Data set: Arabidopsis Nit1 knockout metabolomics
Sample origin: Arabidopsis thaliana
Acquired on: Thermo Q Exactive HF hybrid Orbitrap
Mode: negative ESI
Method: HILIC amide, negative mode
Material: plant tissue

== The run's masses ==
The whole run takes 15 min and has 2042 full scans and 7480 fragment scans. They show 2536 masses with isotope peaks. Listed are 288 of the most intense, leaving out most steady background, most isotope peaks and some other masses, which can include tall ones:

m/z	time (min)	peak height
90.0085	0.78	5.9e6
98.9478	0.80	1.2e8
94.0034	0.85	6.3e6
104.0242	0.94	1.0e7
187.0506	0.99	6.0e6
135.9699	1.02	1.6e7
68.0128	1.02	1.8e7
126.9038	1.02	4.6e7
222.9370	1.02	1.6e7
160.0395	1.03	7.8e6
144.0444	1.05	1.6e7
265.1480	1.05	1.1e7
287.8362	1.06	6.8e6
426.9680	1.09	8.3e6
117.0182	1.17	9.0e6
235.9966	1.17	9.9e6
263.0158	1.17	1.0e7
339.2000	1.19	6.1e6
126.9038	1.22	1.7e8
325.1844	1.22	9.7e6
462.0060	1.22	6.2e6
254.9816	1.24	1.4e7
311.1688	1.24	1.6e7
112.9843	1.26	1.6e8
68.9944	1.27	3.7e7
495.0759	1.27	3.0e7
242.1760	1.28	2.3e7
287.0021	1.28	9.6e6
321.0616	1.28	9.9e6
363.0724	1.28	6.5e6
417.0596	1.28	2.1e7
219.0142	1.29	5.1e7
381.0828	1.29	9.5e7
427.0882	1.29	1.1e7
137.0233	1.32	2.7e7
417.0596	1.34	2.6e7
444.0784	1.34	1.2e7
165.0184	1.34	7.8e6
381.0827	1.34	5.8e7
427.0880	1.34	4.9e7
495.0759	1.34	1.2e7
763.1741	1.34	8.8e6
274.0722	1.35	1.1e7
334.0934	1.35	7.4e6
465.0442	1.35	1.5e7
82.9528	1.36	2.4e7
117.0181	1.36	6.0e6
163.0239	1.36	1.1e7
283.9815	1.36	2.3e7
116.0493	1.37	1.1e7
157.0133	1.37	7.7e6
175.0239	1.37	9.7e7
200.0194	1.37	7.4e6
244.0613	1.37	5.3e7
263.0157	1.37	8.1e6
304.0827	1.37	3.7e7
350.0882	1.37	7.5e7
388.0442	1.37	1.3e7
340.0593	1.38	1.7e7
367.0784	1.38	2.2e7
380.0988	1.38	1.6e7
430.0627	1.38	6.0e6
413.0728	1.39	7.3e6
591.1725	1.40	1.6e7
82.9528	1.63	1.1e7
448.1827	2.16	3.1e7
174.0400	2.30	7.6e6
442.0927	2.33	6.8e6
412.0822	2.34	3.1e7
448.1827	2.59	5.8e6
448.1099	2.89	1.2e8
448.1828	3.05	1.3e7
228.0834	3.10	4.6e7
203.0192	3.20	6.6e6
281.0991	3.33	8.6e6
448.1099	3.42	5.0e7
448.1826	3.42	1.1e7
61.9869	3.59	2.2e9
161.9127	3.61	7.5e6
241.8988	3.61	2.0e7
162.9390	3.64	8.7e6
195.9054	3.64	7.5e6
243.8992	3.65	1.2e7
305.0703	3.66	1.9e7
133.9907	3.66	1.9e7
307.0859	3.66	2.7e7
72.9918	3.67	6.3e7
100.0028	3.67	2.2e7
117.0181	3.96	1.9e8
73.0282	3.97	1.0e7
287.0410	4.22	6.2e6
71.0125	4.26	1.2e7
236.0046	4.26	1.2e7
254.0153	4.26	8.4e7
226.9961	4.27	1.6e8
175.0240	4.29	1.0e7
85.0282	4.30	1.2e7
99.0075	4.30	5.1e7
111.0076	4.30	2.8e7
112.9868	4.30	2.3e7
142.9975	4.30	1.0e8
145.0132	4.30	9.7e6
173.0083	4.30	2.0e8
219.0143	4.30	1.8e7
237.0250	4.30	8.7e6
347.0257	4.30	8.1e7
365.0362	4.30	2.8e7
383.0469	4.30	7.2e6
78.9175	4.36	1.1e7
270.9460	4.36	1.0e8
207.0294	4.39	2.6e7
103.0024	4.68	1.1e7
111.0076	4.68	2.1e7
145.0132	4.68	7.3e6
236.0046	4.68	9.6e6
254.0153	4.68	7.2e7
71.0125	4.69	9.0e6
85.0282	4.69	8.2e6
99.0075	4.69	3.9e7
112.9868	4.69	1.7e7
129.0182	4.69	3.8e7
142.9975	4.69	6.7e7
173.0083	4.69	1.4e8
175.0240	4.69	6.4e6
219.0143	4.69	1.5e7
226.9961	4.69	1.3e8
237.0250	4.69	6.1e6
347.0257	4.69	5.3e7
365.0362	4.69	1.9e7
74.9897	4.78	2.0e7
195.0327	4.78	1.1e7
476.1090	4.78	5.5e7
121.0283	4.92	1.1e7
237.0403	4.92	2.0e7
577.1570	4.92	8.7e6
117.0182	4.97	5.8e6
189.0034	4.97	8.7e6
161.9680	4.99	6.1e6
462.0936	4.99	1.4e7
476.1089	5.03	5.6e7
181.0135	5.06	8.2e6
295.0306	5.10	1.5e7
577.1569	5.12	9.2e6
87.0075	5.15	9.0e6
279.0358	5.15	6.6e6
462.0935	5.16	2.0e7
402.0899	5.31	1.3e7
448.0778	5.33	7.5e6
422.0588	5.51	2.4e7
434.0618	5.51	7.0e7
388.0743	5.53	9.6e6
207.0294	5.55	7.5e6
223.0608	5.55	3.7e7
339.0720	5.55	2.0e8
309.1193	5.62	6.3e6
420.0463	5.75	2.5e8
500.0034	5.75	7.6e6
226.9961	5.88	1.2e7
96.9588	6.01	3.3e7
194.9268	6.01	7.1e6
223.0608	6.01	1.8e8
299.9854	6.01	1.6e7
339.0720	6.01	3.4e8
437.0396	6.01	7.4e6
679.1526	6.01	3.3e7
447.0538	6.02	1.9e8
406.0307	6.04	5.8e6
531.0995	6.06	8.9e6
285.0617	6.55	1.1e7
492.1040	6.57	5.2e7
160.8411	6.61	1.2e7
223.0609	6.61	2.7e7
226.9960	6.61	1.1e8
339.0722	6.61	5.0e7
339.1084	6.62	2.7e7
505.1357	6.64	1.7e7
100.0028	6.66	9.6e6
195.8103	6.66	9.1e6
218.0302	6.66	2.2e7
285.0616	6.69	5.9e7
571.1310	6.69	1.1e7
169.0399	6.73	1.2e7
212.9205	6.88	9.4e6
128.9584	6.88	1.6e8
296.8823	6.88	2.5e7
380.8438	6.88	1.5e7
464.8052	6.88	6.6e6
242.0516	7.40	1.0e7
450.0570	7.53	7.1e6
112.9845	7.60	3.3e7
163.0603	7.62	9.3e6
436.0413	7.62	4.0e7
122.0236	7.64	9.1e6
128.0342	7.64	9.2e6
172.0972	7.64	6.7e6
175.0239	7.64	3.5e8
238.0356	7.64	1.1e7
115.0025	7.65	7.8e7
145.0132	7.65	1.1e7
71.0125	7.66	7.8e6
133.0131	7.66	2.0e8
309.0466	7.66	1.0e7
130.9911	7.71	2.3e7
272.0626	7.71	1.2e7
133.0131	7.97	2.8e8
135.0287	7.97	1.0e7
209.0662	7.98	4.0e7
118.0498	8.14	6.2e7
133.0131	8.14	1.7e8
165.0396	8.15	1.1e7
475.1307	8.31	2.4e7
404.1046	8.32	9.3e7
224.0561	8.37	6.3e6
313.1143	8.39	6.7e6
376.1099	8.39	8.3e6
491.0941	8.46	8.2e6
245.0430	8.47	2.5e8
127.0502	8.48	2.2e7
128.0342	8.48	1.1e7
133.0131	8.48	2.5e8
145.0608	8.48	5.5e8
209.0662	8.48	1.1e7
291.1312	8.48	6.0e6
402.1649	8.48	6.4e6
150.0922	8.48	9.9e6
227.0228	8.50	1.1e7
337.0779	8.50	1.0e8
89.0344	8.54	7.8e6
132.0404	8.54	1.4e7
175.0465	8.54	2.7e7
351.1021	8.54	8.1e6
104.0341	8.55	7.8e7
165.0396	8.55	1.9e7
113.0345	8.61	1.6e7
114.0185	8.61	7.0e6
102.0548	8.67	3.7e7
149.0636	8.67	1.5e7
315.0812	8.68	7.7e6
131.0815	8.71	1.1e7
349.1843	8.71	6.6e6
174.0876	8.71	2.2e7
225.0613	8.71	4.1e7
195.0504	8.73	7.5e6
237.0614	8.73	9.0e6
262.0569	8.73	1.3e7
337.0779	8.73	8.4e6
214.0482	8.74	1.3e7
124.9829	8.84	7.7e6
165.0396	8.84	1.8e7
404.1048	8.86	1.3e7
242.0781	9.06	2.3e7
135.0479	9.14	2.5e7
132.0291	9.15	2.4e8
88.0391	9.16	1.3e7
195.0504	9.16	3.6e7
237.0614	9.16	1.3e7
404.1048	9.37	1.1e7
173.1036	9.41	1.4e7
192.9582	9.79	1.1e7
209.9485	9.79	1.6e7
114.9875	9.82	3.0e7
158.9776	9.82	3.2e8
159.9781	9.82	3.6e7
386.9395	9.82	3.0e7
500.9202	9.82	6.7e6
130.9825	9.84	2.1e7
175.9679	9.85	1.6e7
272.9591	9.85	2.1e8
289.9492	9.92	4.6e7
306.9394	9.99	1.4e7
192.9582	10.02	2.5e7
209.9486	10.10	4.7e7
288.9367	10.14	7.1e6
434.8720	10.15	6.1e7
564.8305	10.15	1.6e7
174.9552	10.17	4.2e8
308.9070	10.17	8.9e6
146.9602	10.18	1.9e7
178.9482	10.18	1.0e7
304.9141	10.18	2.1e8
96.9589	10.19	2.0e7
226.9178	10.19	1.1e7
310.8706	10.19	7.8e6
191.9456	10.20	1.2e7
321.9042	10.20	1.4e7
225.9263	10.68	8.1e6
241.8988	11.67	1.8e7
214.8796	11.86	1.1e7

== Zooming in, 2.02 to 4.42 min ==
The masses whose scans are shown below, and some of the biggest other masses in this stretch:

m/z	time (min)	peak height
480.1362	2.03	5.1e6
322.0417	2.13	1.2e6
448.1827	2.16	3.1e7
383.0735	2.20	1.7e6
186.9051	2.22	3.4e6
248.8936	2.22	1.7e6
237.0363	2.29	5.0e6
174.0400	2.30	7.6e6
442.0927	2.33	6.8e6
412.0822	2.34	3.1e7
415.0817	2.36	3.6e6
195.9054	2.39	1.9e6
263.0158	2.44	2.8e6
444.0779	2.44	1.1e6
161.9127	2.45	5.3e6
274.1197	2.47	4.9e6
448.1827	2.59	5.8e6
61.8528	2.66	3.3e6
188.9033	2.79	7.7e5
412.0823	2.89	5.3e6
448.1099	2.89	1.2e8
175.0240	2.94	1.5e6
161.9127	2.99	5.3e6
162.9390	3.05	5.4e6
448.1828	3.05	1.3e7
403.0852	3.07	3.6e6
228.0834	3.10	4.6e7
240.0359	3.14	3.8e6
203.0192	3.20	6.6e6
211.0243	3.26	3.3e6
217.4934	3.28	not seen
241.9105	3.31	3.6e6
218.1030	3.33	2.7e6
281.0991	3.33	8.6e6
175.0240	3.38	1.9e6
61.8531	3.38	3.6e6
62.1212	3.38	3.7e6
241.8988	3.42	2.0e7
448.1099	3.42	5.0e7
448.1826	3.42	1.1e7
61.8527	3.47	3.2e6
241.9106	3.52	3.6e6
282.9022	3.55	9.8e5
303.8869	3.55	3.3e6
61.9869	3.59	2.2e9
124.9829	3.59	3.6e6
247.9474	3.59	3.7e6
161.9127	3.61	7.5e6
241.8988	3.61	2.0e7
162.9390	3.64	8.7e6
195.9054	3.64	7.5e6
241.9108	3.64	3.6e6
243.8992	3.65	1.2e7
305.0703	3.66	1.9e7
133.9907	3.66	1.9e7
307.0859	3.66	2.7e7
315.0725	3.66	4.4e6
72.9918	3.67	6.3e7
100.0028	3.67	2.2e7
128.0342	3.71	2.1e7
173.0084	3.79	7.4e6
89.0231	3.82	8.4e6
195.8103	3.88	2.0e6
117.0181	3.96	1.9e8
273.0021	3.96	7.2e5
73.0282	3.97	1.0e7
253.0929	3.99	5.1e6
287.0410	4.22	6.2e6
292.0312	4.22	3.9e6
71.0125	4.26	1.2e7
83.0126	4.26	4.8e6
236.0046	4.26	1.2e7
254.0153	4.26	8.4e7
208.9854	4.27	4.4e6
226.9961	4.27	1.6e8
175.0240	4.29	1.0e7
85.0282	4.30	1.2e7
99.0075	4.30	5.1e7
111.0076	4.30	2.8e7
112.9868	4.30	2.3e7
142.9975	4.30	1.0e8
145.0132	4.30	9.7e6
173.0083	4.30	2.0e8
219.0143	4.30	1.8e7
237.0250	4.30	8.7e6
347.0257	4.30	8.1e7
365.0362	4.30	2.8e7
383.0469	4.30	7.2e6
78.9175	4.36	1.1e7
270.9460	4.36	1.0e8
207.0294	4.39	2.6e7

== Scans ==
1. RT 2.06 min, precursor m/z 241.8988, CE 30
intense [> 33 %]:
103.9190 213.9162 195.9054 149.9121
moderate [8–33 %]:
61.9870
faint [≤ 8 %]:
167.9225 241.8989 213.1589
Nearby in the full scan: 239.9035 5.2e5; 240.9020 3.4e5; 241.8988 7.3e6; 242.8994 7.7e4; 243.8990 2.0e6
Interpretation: Reads as inorganic or metal-containing ion. (p = 0.80)

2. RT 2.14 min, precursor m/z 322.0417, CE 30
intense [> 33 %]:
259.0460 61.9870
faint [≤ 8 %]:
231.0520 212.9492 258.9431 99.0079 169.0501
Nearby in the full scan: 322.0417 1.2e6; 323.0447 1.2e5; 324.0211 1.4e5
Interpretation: Formula: undetermined. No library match.

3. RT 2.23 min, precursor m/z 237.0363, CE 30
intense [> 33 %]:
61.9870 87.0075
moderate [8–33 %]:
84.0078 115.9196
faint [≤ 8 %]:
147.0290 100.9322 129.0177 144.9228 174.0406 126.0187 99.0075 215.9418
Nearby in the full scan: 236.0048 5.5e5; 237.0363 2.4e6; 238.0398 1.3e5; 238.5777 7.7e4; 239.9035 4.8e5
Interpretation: Ion formula C6H9N2O8-; adduct and structure open. (p = 0.96).
Assigned peaks: 84.0078 = C3H2NO2- loss of C3H7NO6; 87.0075 = C3H3O3- loss of C3H6N2O5; 147.0290 = C5H7O5- loss of CH2N2O3

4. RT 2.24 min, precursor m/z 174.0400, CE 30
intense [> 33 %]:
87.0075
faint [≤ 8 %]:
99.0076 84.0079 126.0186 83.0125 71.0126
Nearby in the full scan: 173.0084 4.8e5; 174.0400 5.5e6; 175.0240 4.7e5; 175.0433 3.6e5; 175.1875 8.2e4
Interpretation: Best ion formula, uncertain: C6H8NO5-. (p = 0.67).
Assigned peaks: 84.0079 = C3H2NO2- loss of C3H6O3; 87.0075 = C3H3O3- loss of C3H5NO2; 99.0076 = C4H3O3- loss of C2H5NO2; 126.0186 = C5H4NO3- loss of CH4O2

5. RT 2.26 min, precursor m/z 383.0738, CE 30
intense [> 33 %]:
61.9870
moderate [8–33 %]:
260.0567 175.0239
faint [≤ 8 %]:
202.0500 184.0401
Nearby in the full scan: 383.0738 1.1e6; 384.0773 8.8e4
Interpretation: Formula: undetermined. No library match.

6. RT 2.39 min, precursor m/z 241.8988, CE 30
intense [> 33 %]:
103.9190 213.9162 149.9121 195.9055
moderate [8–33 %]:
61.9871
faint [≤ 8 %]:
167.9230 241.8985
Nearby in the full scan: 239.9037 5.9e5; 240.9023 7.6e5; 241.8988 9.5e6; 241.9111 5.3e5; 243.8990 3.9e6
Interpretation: Reads as inorganic or metal-containing ion. (p = 0.80)

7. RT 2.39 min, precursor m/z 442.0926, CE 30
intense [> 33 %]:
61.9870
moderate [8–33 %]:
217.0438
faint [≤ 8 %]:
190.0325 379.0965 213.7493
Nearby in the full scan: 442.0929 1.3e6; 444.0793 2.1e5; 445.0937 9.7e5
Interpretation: Candidate ion formulas, none certain: C17H20N3O9S- 0.33. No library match.

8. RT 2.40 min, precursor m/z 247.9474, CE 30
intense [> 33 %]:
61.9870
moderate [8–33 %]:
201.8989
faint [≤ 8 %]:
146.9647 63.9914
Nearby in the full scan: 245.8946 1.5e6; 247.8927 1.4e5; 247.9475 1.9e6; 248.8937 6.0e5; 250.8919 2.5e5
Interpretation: Reads as inorganic or metal-containing ion. (p = 0.80)

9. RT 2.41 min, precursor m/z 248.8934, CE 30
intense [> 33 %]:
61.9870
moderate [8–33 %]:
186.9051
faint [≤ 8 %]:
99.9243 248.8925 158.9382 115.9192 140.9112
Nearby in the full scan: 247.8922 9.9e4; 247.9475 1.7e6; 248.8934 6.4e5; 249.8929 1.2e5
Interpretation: Reads as inorganic or metal-containing ion. (p = 0.80)

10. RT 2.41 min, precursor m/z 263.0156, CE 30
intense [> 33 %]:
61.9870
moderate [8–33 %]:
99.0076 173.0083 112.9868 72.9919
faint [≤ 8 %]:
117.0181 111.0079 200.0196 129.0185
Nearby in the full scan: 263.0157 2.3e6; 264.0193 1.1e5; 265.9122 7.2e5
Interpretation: Best ion formula, uncertain: C7H7N2O9-. (p = 0.70).
Assigned peaks: 72.9919 = C2HO3- loss of C5H6N2O6; 99.0076 = C4H3O3- loss of C3H4N2O6; 111.0079 = C5H3O3- loss of C2H4N2O6; 112.9868 = C4HO4- loss of C3H6N2O5; 117.0181 = C4H5O4- loss of C3H2N2O5; 173.0083 = C6H5O6- loss of CH2N2O3

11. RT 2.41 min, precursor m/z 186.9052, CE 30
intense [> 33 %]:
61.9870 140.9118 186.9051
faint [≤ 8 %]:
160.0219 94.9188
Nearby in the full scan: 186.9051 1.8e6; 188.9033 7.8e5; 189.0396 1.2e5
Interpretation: Reads as inorganic or metal-containing ion. (p = 0.80)

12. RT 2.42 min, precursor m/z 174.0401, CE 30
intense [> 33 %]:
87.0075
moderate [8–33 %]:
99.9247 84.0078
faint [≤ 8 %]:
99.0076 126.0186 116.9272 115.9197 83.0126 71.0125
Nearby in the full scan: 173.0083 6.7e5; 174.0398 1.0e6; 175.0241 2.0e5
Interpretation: Best ion formula, uncertain: C6H8NO5-. (p = 0.67).
Assigned peaks: 84.0078 = C3H2NO2- loss of C3H6O3; 87.0075 = C3H3O3- loss of C3H5NO2; 99.0076 = C4H3O3- loss of C2H5NO2; 126.0186 = C5H4NO3- loss of CH4O2

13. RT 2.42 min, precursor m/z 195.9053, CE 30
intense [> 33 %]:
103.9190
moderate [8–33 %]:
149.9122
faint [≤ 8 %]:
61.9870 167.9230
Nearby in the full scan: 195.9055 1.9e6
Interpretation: Reads as inorganic or metal-containing ion. (p = 0.80)

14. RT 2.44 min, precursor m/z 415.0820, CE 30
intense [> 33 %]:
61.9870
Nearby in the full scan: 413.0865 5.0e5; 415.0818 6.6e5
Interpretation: Reads as inorganic or metal-containing ion. (p = 0.65)

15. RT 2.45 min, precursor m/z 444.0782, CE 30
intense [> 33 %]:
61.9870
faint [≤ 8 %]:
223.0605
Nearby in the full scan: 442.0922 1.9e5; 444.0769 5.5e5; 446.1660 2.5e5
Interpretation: Reads as inorganic or metal-containing ion. (p = 0.65)

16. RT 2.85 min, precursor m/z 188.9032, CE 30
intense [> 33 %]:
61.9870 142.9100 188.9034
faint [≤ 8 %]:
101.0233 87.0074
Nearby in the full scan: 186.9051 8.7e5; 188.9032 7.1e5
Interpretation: Reads as inorganic or metal-containing ion. (p = 0.80)

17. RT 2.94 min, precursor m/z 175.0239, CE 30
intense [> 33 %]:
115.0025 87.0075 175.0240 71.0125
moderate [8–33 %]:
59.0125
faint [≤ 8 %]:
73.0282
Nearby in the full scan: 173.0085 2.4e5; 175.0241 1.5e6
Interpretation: Putatively Ascorbic acid (C6H8O6, [M-H]-): O=C1OC(C(O)CO)C(O)=C1O Alternative with the same formula: OCC(O)c1oc(O)c(O)c1O.
Assigned peaks: 59.0125 = C2H3O2- loss of C4H4O4; 71.0125 = C3H3O2- loss of C3H4O4; 73.0282 = C3H5O2- loss of C3H2O4; 87.0075 = C3H3O3- loss of C3H4O3; 115.0025 = C4H3O4- loss of C2H4O2; 175.0240 = C6H7O6- precursor

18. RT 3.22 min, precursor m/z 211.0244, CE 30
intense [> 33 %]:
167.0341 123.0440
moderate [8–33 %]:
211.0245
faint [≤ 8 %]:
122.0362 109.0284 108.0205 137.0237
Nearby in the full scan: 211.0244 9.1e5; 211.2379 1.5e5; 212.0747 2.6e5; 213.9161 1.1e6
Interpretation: Likely formula C9H8O6 ([M-H]-, ion C9H7O6-). (p = 0.98).
Candidates for C9H8O6 [M-H]-, with the chance of each: 4-(carboxymethyl)-2,5-dihydroxybenzoic acid, O=C(O)Cc1cc(O)c(C(=O)O)cc1O, p=0.35; O=C(O)C(C(=O)O)c1ccc(O)c(O)c1 (in silico), p=0.06; 2-(carboxymethyl)-4,5-dihydroxybenzoic acid, O=C(O)Cc1cc(O)c(O)cc1C(=O)O, p=0.05; not listed, p=0.54
Assigned peaks: 109.0284 = C6H5O2- loss of C3H2O4; 123.0440 = C7H7O2- loss of C2O4; 137.0237 = C7H5O3- loss of C2H2O3; 167.0341 = C8H7O4- loss of CO2; 211.0245 = C9H7O6- precursor

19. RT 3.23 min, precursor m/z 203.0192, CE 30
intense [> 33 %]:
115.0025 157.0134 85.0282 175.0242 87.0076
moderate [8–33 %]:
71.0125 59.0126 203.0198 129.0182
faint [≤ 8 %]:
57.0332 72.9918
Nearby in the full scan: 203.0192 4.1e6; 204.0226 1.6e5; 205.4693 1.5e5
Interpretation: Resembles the [M-H]- spectrum of Ascorbic acid (O=C1OC(C(O)CO)C(O)=C1O, m/z 175.0248); the precursor differs by +CO. 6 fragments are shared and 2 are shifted. Ion C7H7O7-, neutral C7H8O7. The link is tentative.
Assigned peaks: 59.0126 = C2H3O2- loss of C5H4O5; 71.0125 = C3H3O2- loss of C4H4O5; 85.0282 = C4H5O2- loss of C3H2O5; 87.0076 = C3H3O3- loss of C4H4O4; 115.0025 = C4H3O4- loss of C3H4O3; 129.0182 = C5H5O4- loss of C2H2O3; 157.0134 = C6H5O5- loss of CH2O2; 203.0198 = C7H7O7- precursor

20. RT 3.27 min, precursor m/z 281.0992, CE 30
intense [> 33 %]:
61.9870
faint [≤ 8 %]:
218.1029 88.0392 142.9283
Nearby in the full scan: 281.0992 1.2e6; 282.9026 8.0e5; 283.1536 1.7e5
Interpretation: Ion formula C9H17N2O8-; adduct and structure open. (p = 0.96)

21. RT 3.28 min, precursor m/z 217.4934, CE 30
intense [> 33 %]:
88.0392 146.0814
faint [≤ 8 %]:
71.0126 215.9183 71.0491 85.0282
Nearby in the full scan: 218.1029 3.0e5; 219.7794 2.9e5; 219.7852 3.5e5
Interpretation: Formula: undetermined. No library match.

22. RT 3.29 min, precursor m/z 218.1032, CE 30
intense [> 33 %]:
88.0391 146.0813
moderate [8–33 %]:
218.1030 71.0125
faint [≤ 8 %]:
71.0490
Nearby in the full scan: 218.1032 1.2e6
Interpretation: [M-H]- of pantothenic acid (C9H17NO5); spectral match. CC(C)(CO)C(O)C(=O)NCCC(=O)O.
Assigned peaks: 71.0125 = C3H3O2- loss of C6H13NO3; 71.0490 = C4H7O- loss of C5H9NO4; 88.0391 = C3H6NO2- loss of C6H10O3; 146.0813 = C6H12NO3- loss of C3H4O2; 218.1030 = C9H16NO5- precursor

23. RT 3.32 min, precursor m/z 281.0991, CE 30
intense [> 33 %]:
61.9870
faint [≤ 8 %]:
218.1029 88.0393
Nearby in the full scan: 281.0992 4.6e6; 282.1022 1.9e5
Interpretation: Elutes with scan 22, and together they fit one molecule, C9H17NO5, as [M-H]- there and [M+NO3]- here. The ion is then C9H17N2O8-.

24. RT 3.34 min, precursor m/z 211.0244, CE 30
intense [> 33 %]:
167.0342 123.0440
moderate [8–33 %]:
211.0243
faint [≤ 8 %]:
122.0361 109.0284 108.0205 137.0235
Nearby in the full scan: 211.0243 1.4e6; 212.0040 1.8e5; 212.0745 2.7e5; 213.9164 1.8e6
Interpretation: Likely formula C9H8O6 ([M-H]-, ion C9H7O6-). (p = 0.98).
Candidates for C9H8O6 [M-H]-, with the chance of each: 4-(carboxymethyl)-2,5-dihydroxybenzoic acid, O=C(O)Cc1cc(O)c(C(=O)O)cc1O, p=0.35; O=C(O)C(C(=O)O)c1ccc(O)c(O)c1 (in silico), p=0.06; 2-(carboxymethyl)-4,5-dihydroxybenzoic acid, O=C(O)Cc1cc(O)c(O)cc1C(=O)O, p=0.05; not listed, p=0.54
Assigned peaks: 109.0284 = C6H5O2- loss of C3H2O4; 123.0440 = C7H7O2- loss of C2O4; 137.0235 = C7H5O3- loss of C2H2O3; 167.0342 = C8H7O4- loss of CO2; 211.0243 = C9H7O6- precursor

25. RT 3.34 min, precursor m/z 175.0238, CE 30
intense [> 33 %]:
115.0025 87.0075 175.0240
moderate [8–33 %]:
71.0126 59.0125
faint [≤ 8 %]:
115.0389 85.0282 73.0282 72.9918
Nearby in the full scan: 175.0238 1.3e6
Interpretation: Putatively Ascorbic acid (C6H8O6, [M-H]-): O=C1OC(C(O)CO)C(O)=C1O Could also be OCC(O)c1oc(O)c(O)c1O.
Assigned peaks: 59.0125 = C2H3O2- loss of C4H4O4; 71.0126 = C3H3O2- loss of C3H4O4; 72.9918 = C2HO3- loss of C4H6O3; 73.0282 = C3H5O2- loss of C3H2O4; 85.0282 = C4H5O2- loss of C2H2O4; 87.0075 = C3H3O3- loss of C3H4O3; 115.0025 = C4H3O4- loss of C2H4O2; 175.0240 = C6H7O6- precursor

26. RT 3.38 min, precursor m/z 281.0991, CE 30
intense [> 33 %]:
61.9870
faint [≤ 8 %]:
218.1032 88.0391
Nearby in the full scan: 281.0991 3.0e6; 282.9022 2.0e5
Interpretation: Comes out with scan 22, and the two masses fit one molecule, C9H17NO5, as [M-H]- there and [M+NO3]- here. The ion is then C9H17N2O8-.

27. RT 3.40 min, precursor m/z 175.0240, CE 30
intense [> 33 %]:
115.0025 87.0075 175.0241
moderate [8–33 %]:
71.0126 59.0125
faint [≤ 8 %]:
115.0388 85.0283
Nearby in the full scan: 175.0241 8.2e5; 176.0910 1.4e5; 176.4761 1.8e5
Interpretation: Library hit: Ascorbic acid; C6H8O6; [M-H]-; O=C1OC(C(O)CO)C(O)=C1O. Alternative with the same formula: OCC(O)c1oc(O)c(O)c1O.
Assigned peaks: 59.0125 = C2H3O2- loss of C4H4O4; 71.0126 = C3H3O2- loss of C3H4O4; 85.0283 = C4H5O2- loss of C2H2O4; 87.0075 = C3H3O3- loss of C3H4O3; 115.0025 = C4H3O4- loss of C2H4O2; 175.0241 = C6H7O6- precursor

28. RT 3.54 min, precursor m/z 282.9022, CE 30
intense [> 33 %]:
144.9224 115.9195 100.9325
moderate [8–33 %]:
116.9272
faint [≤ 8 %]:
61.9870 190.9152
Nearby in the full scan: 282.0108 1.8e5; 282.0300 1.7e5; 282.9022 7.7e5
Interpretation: Reads as inorganic or metal-containing ion. (p = 0.80)

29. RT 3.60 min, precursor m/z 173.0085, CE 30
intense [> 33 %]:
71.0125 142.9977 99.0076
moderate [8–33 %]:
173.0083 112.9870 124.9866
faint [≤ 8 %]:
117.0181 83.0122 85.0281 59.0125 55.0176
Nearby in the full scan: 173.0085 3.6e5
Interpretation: Level 2: Dehydroascorbic acid | C6H6O6 | [M-H]- | O=C1OC(C(O)CO)C(=O)C1=O.
Assigned peaks: 55.0176 = C3H3O- loss of C3H2O5; 59.0125 = C2H3O2- acetate or sugar cross-ring ion; 71.0125 = C3H3O2- loss of C3H2O4; 83.0122 = C4H3O2- loss of C2H2O4; 85.0281 = C4H5O2- loss of C2O4; 99.0076 = C4H3O3- loss of C2H2O3; 112.9870 = C4HO4- loss of C2H4O2; 142.9977 = C5H3O5- loss of CH2O; 173.0083 = C6H5O6- precursor

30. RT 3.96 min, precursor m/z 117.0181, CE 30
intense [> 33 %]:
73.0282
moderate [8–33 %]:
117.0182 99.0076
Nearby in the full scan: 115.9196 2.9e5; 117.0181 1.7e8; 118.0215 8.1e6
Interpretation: Ion formula C4H5O4-; adduct and structure open. (p = 1.00).
Assigned peaks: 73.0282 = C3H5O2- loss of CO2; 99.0076 = C4H3O3- loss of H2O; 117.0182 = C4H5O4- precursor

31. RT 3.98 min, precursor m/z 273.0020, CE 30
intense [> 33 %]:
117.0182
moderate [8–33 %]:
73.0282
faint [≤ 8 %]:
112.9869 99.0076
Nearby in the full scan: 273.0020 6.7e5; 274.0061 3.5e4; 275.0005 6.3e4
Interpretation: Best ion formula, uncertain: C7H10ClO9-. This ion alone may not settle the call. (p = 0.78).
Assigned peaks: 73.0282 = C3H5O2- loss of C4H5ClO7; 112.9869 = C4HO4-; 117.0182 = C4H5O4- loss of C3H5ClO5

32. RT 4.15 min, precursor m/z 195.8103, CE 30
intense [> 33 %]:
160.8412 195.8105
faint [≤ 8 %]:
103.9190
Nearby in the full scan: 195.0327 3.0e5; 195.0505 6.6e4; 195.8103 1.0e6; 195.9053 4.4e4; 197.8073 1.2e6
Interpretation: Reads as inorganic or metal-containing ion. (p = 0.80)

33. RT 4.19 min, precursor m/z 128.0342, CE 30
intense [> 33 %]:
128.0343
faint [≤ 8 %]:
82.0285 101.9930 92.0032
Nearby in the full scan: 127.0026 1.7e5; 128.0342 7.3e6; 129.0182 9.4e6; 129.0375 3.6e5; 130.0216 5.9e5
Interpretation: Best ion formula, uncertain: C5H6NO3-. (p = 0.78).
Assigned peaks: 82.0285 = C4H4NO- loss of CH2O2; 128.0343 = C5H6NO3- precursor

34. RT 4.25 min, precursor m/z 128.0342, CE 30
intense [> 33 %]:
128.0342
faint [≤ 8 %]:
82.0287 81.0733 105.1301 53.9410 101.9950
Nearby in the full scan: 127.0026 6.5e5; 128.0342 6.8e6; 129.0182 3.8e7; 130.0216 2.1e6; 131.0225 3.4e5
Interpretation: Best ion formula, uncertain: C5H6NO3-.

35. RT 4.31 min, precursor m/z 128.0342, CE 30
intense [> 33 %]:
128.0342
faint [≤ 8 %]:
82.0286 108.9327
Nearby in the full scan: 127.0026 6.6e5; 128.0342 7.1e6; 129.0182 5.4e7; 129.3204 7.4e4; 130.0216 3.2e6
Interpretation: Ion formula C5H6NO3-; adduct and structure open. A better scan would help confirm this. (p = 0.93).
Assigned peaks: 82.0286 = C4H4NO- loss of CH2O2; 128.0342 = C5H6NO3- precursor

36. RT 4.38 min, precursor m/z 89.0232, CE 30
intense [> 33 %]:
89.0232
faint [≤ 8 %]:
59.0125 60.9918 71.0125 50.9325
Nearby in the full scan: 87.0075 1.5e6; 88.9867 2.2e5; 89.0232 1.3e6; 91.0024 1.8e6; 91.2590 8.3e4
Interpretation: Likely formula C3H6O3 ([M-H]-, ion C3H5O3-). (p = 0.77).
Candidates for C3H6O3 [M-H]-, with the chance of each: Glyceraldehyde, O=CC(O)CO, p=0.10; not listed, p=0.90
Assigned peaks: 59.0125 = C2H3O2- loss of CH2O; 60.9918 = CHO3- loss of C2H4; 71.0125 = C3H3O2- loss of H2O; 89.0232 = C3H5O3- precursor

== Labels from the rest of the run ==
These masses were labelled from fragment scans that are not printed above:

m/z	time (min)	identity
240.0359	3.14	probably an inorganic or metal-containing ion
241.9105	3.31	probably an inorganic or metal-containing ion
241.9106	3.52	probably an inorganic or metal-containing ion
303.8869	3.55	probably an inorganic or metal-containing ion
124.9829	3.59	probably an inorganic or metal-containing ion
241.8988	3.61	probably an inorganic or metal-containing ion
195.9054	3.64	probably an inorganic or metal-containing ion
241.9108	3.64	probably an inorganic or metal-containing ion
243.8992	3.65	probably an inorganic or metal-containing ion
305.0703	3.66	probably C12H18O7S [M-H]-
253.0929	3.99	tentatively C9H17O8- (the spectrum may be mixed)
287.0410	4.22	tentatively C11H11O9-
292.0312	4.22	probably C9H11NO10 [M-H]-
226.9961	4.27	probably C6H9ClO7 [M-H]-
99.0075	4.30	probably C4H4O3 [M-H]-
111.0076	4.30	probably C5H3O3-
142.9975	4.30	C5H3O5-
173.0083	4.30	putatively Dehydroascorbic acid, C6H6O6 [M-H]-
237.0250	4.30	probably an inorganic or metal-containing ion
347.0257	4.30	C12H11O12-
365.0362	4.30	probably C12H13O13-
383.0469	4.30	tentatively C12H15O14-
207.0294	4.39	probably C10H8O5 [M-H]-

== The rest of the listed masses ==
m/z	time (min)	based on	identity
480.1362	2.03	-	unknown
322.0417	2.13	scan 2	unknown
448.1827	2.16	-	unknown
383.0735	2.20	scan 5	unknown
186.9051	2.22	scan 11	probably an inorganic or metal-containing ion
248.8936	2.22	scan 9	probably an inorganic or metal-containing ion
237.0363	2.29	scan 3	C6H9N2O8-
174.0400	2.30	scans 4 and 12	tentatively C6H8NO5-
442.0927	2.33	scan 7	unknown
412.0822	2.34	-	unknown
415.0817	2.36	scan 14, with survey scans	probably an isotope peak of 412.0822
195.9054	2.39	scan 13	probably an inorganic or metal-containing ion
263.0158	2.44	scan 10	tentatively C7H7N2O9-
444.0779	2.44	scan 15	probably an inorganic or metal-containing ion
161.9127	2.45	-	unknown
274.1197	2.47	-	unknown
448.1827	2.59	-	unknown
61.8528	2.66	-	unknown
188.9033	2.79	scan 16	probably an inorganic or metal-containing ion
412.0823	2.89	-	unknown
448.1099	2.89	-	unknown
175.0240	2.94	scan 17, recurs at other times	putatively Ascorbic acid or an isomer, C6H8O6 [M-H]- (perhaps background, or a peak's tail)
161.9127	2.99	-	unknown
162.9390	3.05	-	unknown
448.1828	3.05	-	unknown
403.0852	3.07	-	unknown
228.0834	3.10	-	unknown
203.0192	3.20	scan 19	probably C7H8O7 [M-H]-
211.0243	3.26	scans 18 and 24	probably C9H8O6 [M-H]-
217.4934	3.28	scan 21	unknown
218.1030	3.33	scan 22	putatively pantothenic acid, C9H17NO5 [M-H]-
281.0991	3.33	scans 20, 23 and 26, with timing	probably [M+NO3]- of the molecule that gives 218.1030 (putatively pantothenic acid)
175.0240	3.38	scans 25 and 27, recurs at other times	putatively Ascorbic acid or an isomer, C6H8O6 [M-H]- (perhaps background, or a peak's tail)
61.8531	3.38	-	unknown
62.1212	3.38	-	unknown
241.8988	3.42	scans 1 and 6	probably an inorganic or metal-containing ion
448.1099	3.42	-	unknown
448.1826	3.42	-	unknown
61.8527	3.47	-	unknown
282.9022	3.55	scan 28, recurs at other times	probably an inorganic or metal-containing ion (perhaps background, or a peak's tail)
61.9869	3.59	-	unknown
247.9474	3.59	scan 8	probably an inorganic or metal-containing ion
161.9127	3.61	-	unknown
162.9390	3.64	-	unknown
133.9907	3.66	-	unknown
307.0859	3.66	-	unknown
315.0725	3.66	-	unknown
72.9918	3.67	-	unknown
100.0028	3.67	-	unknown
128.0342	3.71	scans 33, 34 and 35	tentatively C5H6NO3-
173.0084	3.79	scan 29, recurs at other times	putatively Dehydroascorbic acid, C6H6O6 [M-H]- (perhaps background, or a peak's tail)
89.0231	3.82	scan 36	probably C3H6O3 [M-H]-
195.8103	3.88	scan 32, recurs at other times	probably an inorganic or metal-containing ion (perhaps background, or a peak's tail)
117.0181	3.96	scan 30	C4H5O4-
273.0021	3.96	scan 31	tentatively C7H10ClO9-
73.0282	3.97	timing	probably an in-source fragment of the molecule that gives 117.0181 (C4H5O4-)
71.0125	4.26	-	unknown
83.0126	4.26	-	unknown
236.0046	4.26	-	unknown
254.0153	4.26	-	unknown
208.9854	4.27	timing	probably [M+Cl]- of the molecule that gives 173.0083 (putatively Dehydroascorbic acid)
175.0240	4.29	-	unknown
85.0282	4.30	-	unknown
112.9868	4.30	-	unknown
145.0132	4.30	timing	probably [M+HCOO]- of the molecule that gives 99.0075 (C4H4O3)
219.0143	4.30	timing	probably [M+HCOO]- of the molecule that gives 173.0083 (putatively Dehydroascorbic acid)
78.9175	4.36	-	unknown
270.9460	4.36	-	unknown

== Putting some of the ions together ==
- At 3.33 min, 2 masses probably come from one molecule, putatively pantothenic acid (C9H17NO5): 218.1030 [M-H]- and 281.0991 [M+NO3]-.
- At 4.30 min, 3 masses probably come from one molecule, putatively Dehydroascorbic acid (C6H6O6): 173.0083 [M-H]-, 219.0143 [M+HCOO]- and 208.9854 [M+Cl]-.
- At 4.30 min, 2 masses probably come from one molecule, C4H4O3: 99.0075 [M-H]- and 145.0132 [M+HCOO]-.